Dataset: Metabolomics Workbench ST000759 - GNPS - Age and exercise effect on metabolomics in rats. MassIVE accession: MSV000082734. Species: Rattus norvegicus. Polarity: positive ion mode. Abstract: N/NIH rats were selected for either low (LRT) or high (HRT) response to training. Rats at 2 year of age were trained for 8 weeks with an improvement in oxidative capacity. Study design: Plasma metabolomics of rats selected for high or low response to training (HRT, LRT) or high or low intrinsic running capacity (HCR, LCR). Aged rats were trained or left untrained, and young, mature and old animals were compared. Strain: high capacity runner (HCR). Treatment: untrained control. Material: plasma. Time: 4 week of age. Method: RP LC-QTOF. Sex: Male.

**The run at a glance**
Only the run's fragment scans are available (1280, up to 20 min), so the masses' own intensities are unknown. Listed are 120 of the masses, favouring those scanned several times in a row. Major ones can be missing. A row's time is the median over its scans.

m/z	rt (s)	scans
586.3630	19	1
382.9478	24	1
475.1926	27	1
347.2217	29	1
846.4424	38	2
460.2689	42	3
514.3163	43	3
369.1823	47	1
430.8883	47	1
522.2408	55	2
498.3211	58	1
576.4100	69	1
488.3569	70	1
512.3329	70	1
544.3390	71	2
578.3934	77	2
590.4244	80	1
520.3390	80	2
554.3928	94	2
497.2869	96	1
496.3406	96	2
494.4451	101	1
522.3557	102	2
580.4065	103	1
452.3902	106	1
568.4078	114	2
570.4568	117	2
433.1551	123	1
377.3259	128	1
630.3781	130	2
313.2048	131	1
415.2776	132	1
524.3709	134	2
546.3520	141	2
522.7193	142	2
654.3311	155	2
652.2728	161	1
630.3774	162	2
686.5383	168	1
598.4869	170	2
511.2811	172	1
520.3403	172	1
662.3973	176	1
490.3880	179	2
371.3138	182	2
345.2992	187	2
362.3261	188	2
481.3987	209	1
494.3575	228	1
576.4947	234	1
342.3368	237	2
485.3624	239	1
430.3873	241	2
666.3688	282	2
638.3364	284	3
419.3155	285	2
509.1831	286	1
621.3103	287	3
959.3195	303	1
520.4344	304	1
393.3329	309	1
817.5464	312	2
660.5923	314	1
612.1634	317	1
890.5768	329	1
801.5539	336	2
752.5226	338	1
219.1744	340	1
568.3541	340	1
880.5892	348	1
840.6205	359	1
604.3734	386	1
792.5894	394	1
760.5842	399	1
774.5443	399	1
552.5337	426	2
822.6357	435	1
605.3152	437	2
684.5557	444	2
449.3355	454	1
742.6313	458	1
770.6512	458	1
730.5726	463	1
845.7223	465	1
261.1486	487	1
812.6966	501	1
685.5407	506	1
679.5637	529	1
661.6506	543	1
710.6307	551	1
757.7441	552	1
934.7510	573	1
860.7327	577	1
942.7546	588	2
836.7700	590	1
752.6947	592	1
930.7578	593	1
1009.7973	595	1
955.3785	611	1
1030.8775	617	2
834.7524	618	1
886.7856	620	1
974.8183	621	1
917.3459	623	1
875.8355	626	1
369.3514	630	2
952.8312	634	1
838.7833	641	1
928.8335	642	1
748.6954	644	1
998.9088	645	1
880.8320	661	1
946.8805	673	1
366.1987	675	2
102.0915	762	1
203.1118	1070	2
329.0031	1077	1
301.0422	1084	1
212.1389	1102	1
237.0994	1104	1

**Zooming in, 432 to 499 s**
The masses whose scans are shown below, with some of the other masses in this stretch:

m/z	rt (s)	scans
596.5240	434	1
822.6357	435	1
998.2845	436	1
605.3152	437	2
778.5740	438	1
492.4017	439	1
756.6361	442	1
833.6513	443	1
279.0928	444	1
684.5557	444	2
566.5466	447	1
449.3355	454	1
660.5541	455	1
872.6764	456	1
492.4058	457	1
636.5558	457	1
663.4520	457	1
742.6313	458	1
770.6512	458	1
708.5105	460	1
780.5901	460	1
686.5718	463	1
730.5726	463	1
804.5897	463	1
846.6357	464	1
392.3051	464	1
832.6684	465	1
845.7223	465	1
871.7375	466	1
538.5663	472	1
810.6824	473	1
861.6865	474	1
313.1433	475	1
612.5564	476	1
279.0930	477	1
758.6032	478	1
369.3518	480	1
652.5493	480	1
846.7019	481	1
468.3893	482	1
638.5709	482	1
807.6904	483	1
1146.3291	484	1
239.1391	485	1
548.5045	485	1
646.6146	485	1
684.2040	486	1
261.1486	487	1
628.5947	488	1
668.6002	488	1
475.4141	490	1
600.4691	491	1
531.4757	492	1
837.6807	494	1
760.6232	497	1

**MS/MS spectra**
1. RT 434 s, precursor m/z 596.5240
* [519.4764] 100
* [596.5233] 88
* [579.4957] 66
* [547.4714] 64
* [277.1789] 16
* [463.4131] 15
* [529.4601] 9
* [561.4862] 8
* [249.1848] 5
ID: Tentative composition C36H70NO5+. Estimated probability 0.62.
Peak assignments:
249.1848 = C16H25O2+
277.1789 = C17H25O3+
463.4131 = C30H55O3+ (C6H15NO2 lost)
519.4764 = C34H63O3+ (C2H7NO2 lost)
529.4601 = C35H61O3+
547.4714 = C35H63O4+
561.4862 = C36H65O4+ (H2O + NH3 lost)
579.4957 = C36H67O5+ (NH3 lost)
596.5233 = C36H70NO5+ precursor

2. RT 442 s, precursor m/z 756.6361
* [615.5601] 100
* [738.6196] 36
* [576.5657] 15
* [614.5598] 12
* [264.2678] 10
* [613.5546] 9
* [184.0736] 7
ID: [M+H]+ of HexCer 38:1;O2, C44H85NO8. Estimated probability 0.97.
Peak assignments:
264.2678 = C18H34N+
576.5657 = C42H72+•
613.5546 = C41H73O3+
614.5598 = C41H74O3+•
615.5601 = C37H75O6+ (C7H11NO2 lost)
738.6196 = C44H84NO7+ (H2O lost)

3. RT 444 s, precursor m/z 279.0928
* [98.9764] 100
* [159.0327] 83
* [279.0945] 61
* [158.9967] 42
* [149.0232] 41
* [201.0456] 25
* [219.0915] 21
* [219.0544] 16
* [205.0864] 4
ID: Likely metal adduct ion. Estimated probability 0.62.

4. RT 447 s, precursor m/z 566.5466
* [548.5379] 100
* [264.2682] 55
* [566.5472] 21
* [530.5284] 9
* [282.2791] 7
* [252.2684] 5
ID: C36H71NO3, seen as [M+H]+: Cer 18:1;O2/18:0. Class: ceramide.
Peak assignments:
252.2684 = C17H34N+
264.2682 = C18H34N+
282.2791 = C18H36NO+
530.5284 = C36H68NO+ (2 H2O lost)
548.5379 = C36H70NO2+ (H2O lost)
566.5472 = C36H72NO3+ precursor

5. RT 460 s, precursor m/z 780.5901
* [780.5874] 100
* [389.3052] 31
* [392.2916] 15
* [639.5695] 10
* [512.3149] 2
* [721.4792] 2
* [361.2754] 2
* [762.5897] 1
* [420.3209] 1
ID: Tentatively the lipid PE O-40:5 (C45H82NO7P, [M+H]+). Estimated probability 0.52.
Peak assignments:
361.2754 = C23H37O3+
389.3052 = C25H41O3+
392.2916 = C20H43NO4P+
512.3149 = C27H47NO6P+
639.5695 = C43H75O3+ (C2H8NO4P lost)
780.5874 = C45H83NO7P+ precursor

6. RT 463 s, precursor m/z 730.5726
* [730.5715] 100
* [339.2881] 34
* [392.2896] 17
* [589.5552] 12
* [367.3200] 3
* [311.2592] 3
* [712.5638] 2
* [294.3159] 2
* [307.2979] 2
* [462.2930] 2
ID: Composition C41H81NO7P+; not identified further. Estimated probability 1.00.
Peak assignments:
294.3159 = C20H40N+
307.2979 = C21H39O+
311.2592 = C19H35O3+
339.2881 = C21H39O3+
367.3200 = C23H43O3+
392.2896 = C24H40O4+•
589.5552 = C39H73O3+ (C2H8NO4P lost)
712.5638 = C41H79NO6P+ (H2O lost)
730.5715 = C41H81NO7P+ precursor

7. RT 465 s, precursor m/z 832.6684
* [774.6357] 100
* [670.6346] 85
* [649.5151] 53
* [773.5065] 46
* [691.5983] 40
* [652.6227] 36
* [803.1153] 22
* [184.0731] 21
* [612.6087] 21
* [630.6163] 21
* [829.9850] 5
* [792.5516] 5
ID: Tentatively the lipid HexCer 42:2;O2 (C48H91NO8, [M+Na]+). This ion alone may not settle the call. Estimated probability 0.61.
Peak assignments:
652.6227 = C41H82NO4+ (C7H9NaO4 lost)
670.6346 = C41H84NO5+ (C7H7NaO3 lost)

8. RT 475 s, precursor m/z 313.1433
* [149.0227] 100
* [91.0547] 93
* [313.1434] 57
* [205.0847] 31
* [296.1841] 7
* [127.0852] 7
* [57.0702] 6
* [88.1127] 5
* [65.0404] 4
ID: [M+H]+ of C19H20O4; probably Benzyl butyl phthalate, CCCCOC(=O)c1ccccc1C(=O)OCc1ccccc1 or a near isomer. Estimated probability 0.80. Likely class: Benzene and substituted derivatives.
Peak assignments:
57.0702 = C4H9+
91.0547 = C7H7+
149.0227 = C8H5O3+ (C11H16O lost)
205.0847 = C12H13O3+ (C7H8O lost)
313.1434 = C19H21O4+ precursor
Candidates for C19H20O4 [M+H]+, with the chance of each:
Benzyl butyl phthalate, CCCCOC(=O)c1ccccc1C(=O)OCc1ccccc1, p=0.44
something else, p=0.56

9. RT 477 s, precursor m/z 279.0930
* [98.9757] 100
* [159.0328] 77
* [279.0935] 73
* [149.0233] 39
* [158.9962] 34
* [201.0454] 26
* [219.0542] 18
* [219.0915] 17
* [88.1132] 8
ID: Likely metal adduct ion. Estimated probability 0.62.

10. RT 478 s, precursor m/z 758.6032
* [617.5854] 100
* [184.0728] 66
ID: Tentative composition C43H85NO7P+. Estimated probability 0.83.
Peak assignments:
184.0728 = C5H15NO4P+
617.5854 = C41H77O3+ (C2H8NO4P lost)

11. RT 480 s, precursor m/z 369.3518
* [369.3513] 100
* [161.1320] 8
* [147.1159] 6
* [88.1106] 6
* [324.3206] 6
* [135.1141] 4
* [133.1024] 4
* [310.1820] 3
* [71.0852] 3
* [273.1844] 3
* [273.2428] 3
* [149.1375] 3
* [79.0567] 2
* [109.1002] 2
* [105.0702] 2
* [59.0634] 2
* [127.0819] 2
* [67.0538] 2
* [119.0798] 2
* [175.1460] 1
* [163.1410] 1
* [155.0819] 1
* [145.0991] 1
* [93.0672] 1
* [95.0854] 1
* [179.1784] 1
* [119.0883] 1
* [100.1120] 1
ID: Tentative composition C27H45+.

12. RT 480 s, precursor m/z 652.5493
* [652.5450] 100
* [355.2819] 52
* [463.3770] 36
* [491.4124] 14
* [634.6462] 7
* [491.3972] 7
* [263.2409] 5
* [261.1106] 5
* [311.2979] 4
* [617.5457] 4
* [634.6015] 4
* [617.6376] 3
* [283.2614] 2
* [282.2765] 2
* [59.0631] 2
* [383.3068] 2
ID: triacylglycerol; TG 36:2; C39H70O6; [M+NH4]+.
Peak assignments:
261.1106 = C15H17O4+
283.2614 = C18H35O2+
463.3770 = C29H51O4+ (C10H23NO2 lost)
491.3972 = C30H53NO4+•
491.4124 = C31H55O4+ (C8H19NO2 lost)
652.5450 = C39H74NO6+ precursor

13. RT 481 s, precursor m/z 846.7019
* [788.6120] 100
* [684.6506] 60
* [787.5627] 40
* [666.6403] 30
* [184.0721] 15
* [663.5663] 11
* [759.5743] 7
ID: Composition C48H96NO10+; not identified further.

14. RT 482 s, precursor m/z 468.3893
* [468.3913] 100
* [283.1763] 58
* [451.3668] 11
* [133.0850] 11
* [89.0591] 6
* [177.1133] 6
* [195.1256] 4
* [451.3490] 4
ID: [M+NH4]+ of C24H50O7; a weak lead is Hexaethylene glycol monododecyl ether, CCCCCCCCCCCCOCCOCCOCCOCCOCCOCCO or something close to it. Estimated probability 0.51. Likely class: Organooxygen compounds.
Peak assignments:
283.1763 = C12H27O7+ (C12H27N lost)
468.3913 = C24H54NO7+ precursor
Candidates for C24H50O7 [M+NH4]+, with the chance of each:
Hexaethylene glycol monododecyl ether, CCCCCCCCCCCCOCCOCCOCCOCCOCCOCCO, p=0.27
CCCCCCCCCCC(C)OCCOCCOCCOCCOCCOCCO (in silico), p=0.04
CCCCCCCC(CCCC)OCCOCCOCCOCCOCCOCCO, p=0.03
something else, p=0.66

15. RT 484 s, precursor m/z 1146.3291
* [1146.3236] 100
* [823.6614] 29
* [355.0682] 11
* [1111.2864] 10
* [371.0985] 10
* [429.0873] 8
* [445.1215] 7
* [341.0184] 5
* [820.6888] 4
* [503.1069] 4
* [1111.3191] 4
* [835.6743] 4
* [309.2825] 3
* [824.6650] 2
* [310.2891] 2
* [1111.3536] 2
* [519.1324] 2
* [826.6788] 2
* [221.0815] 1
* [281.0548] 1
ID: Likely siloxane background ion. This scan alone may not settle the call. Estimated probability 0.93.

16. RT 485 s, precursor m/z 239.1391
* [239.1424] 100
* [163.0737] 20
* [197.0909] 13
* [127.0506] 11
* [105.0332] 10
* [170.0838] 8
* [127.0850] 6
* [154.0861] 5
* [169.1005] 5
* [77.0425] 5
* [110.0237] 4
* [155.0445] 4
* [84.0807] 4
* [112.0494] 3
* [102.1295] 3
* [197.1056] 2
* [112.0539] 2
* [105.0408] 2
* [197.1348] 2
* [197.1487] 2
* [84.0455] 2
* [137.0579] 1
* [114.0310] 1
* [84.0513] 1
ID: By mass alone: 155.0445 C6H7N2O3+, 110.0237 C5H4NO2+, 84.0807 C5H10N+, 84.0455 C4H6NO+. Possible markers: 84.0807 (lysine or pipecolate immonium).

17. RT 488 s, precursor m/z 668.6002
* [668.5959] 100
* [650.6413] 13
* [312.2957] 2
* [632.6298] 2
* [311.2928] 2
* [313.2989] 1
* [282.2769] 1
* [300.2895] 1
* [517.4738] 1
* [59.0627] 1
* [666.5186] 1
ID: Tentative composition C42H79NNaO3+. This ion alone may not settle the call.

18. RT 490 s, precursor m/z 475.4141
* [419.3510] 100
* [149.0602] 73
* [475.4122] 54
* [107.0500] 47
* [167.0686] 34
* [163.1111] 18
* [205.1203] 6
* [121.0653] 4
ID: [M+H]+ of C31H54O3; a weak lead is octadecyl 3-(3-tert-butyl-4-hydroxyphenyl)propanoate, CCCCCCCCCCCCCCCCCCOC(=O)CCc1ccc(O)c(C(C)(C)C)c1 or something close to it. Estimated probability 0.58. Likely class: Fatty Acyls.
Peak assignments:
107.0500 = C7H7O+
121.0653 = C8H9O+
149.0602 = C9H9O2+
163.1111 = C11H15O+
419.3510 = C27H47O3+ (C4H8 lost)
475.4122 = C31H55O3+ precursor

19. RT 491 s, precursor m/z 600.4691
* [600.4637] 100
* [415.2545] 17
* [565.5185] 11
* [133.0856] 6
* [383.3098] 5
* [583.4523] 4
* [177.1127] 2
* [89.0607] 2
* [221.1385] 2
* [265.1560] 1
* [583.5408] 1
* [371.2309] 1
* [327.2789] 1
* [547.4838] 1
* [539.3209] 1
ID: [M+NH4]+ of C30H62O10; probably Polidocanol, CCCCCCCCCCCCOCCOCCOCCOCCOCCOCCOCCOCCOCCO or a near isomer. Estimated probability 0.71. Likely class: Organooxygen compounds.
Peak assignments:
89.0607 = C4H9O2+
133.0856 = C6H13O3+
177.1127 = C8H17O4+
221.1385 = C10H21O5+
415.2545 = C18H39O10+ (C12H27N lost)
600.4637 = C30H66NO10+ precursor

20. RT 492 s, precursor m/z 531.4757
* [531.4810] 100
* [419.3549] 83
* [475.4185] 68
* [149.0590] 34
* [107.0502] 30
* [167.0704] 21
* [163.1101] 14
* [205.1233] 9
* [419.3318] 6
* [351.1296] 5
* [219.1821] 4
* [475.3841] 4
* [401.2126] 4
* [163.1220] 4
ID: [M+H]+ of C35H62O3; probably Irganox 1076, CCCCCCCCCCCCCCCCCCOC(=O)CCc1cc(C(C)(C)C)c(O)c(C(C)(C)C)c1 or a near isomer. Estimated probability 0.76.
Peak assignments:
107.0502 = C7H7O+
149.0590 = C9H9O2+
167.0704 = C9H11O3+
205.1233 = C13H17O2+
419.3549 = C27H47O3+ (C8H16 lost)
531.4810 = C35H63O3+ precursor

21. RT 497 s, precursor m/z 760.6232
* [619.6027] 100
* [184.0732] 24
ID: Composition C43H87NO7P+; not identified further. Estimated probability 0.96. Likely class: Glycerophospholipids.
Peak assignments:
184.0732 = C5H15NO4P+
619.6027 = C41H79O3+ (C2H8NO4P lost)

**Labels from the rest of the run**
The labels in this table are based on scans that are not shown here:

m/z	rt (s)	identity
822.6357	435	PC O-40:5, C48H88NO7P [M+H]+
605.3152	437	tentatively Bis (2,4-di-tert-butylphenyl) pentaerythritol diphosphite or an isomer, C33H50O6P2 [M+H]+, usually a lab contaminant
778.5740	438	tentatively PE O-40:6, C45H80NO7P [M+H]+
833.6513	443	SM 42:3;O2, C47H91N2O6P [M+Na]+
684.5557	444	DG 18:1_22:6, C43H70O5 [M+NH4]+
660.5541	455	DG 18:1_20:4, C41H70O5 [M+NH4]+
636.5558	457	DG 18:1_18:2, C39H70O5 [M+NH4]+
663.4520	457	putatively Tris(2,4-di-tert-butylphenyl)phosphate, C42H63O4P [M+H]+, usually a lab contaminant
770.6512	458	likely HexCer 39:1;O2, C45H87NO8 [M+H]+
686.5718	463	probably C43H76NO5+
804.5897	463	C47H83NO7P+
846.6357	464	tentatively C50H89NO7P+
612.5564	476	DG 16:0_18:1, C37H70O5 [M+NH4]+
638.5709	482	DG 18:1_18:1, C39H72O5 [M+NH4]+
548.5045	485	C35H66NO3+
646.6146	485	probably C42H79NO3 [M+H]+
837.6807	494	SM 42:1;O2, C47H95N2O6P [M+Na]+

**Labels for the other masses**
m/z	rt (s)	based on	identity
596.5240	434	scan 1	tentatively C36H70NO5+
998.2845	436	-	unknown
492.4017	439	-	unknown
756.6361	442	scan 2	HexCer 38:1;O2, C44H85NO8 [M+H]+
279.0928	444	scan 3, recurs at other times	probably a metal adduct ion (perhaps background, or a peak's tail)
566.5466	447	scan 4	putatively Cer 18:1;O2/18:0, C36H71NO3 [M+H]+
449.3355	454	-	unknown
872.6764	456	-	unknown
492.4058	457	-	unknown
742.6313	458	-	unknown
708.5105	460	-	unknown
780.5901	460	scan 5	tentatively PE O-40:5, C45H82NO7P [M+H]+
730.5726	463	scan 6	C41H81NO7P+
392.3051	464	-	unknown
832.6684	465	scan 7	tentatively HexCer 42:2;O2, C48H91NO8 [M+Na]+
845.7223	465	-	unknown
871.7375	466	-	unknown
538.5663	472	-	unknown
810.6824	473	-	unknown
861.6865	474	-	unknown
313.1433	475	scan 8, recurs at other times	likely Benzyl butyl phthalate or an isomer, C19H20O4 [M+H]+, usually a lab contaminant (perhaps background, or a peak's tail)
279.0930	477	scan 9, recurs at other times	probably a metal adduct ion (perhaps background, or a peak's tail)
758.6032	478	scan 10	tentatively C43H85NO7P+
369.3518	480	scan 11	tentatively C27H45+
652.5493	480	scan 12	TG 36:2, C39H70O6 [M+NH4]+
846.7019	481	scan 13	probably C48H96NO10+
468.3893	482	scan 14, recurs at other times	tentatively Hexaethylene glycol monododecyl ether or an isomer, C24H50O7 [M+NH4]+, usually a lab contaminant (perhaps background, or a peak's tail)
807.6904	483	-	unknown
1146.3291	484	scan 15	probably a siloxane background ion
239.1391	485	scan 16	unknown
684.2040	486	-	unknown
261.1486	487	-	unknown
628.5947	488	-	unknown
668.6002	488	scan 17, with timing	probably [M+Na]+ of the molecule that gives 646.6146 (C42H79NO3)
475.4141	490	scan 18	tentatively octadecyl 3-(3-tert-butyl-4-hydroxyphenyl)propanoate or an isomer, C31H54O3 [M+H]+, usually a lab contaminant
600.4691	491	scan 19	likely Polidocanol or an isomer, C30H62O10 [M+NH4]+, usually a lab contaminant
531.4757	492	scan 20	likely Irganox 1076 or an isomer, C35H62O3 [M+H]+, usually a lab contaminant
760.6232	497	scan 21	C43H87NO7P+

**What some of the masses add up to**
- At 485 s, 2 masses probably come from one molecule, C42H79NO3: 646.6146 [M+H]+ and 668.6002 [M+Na]+.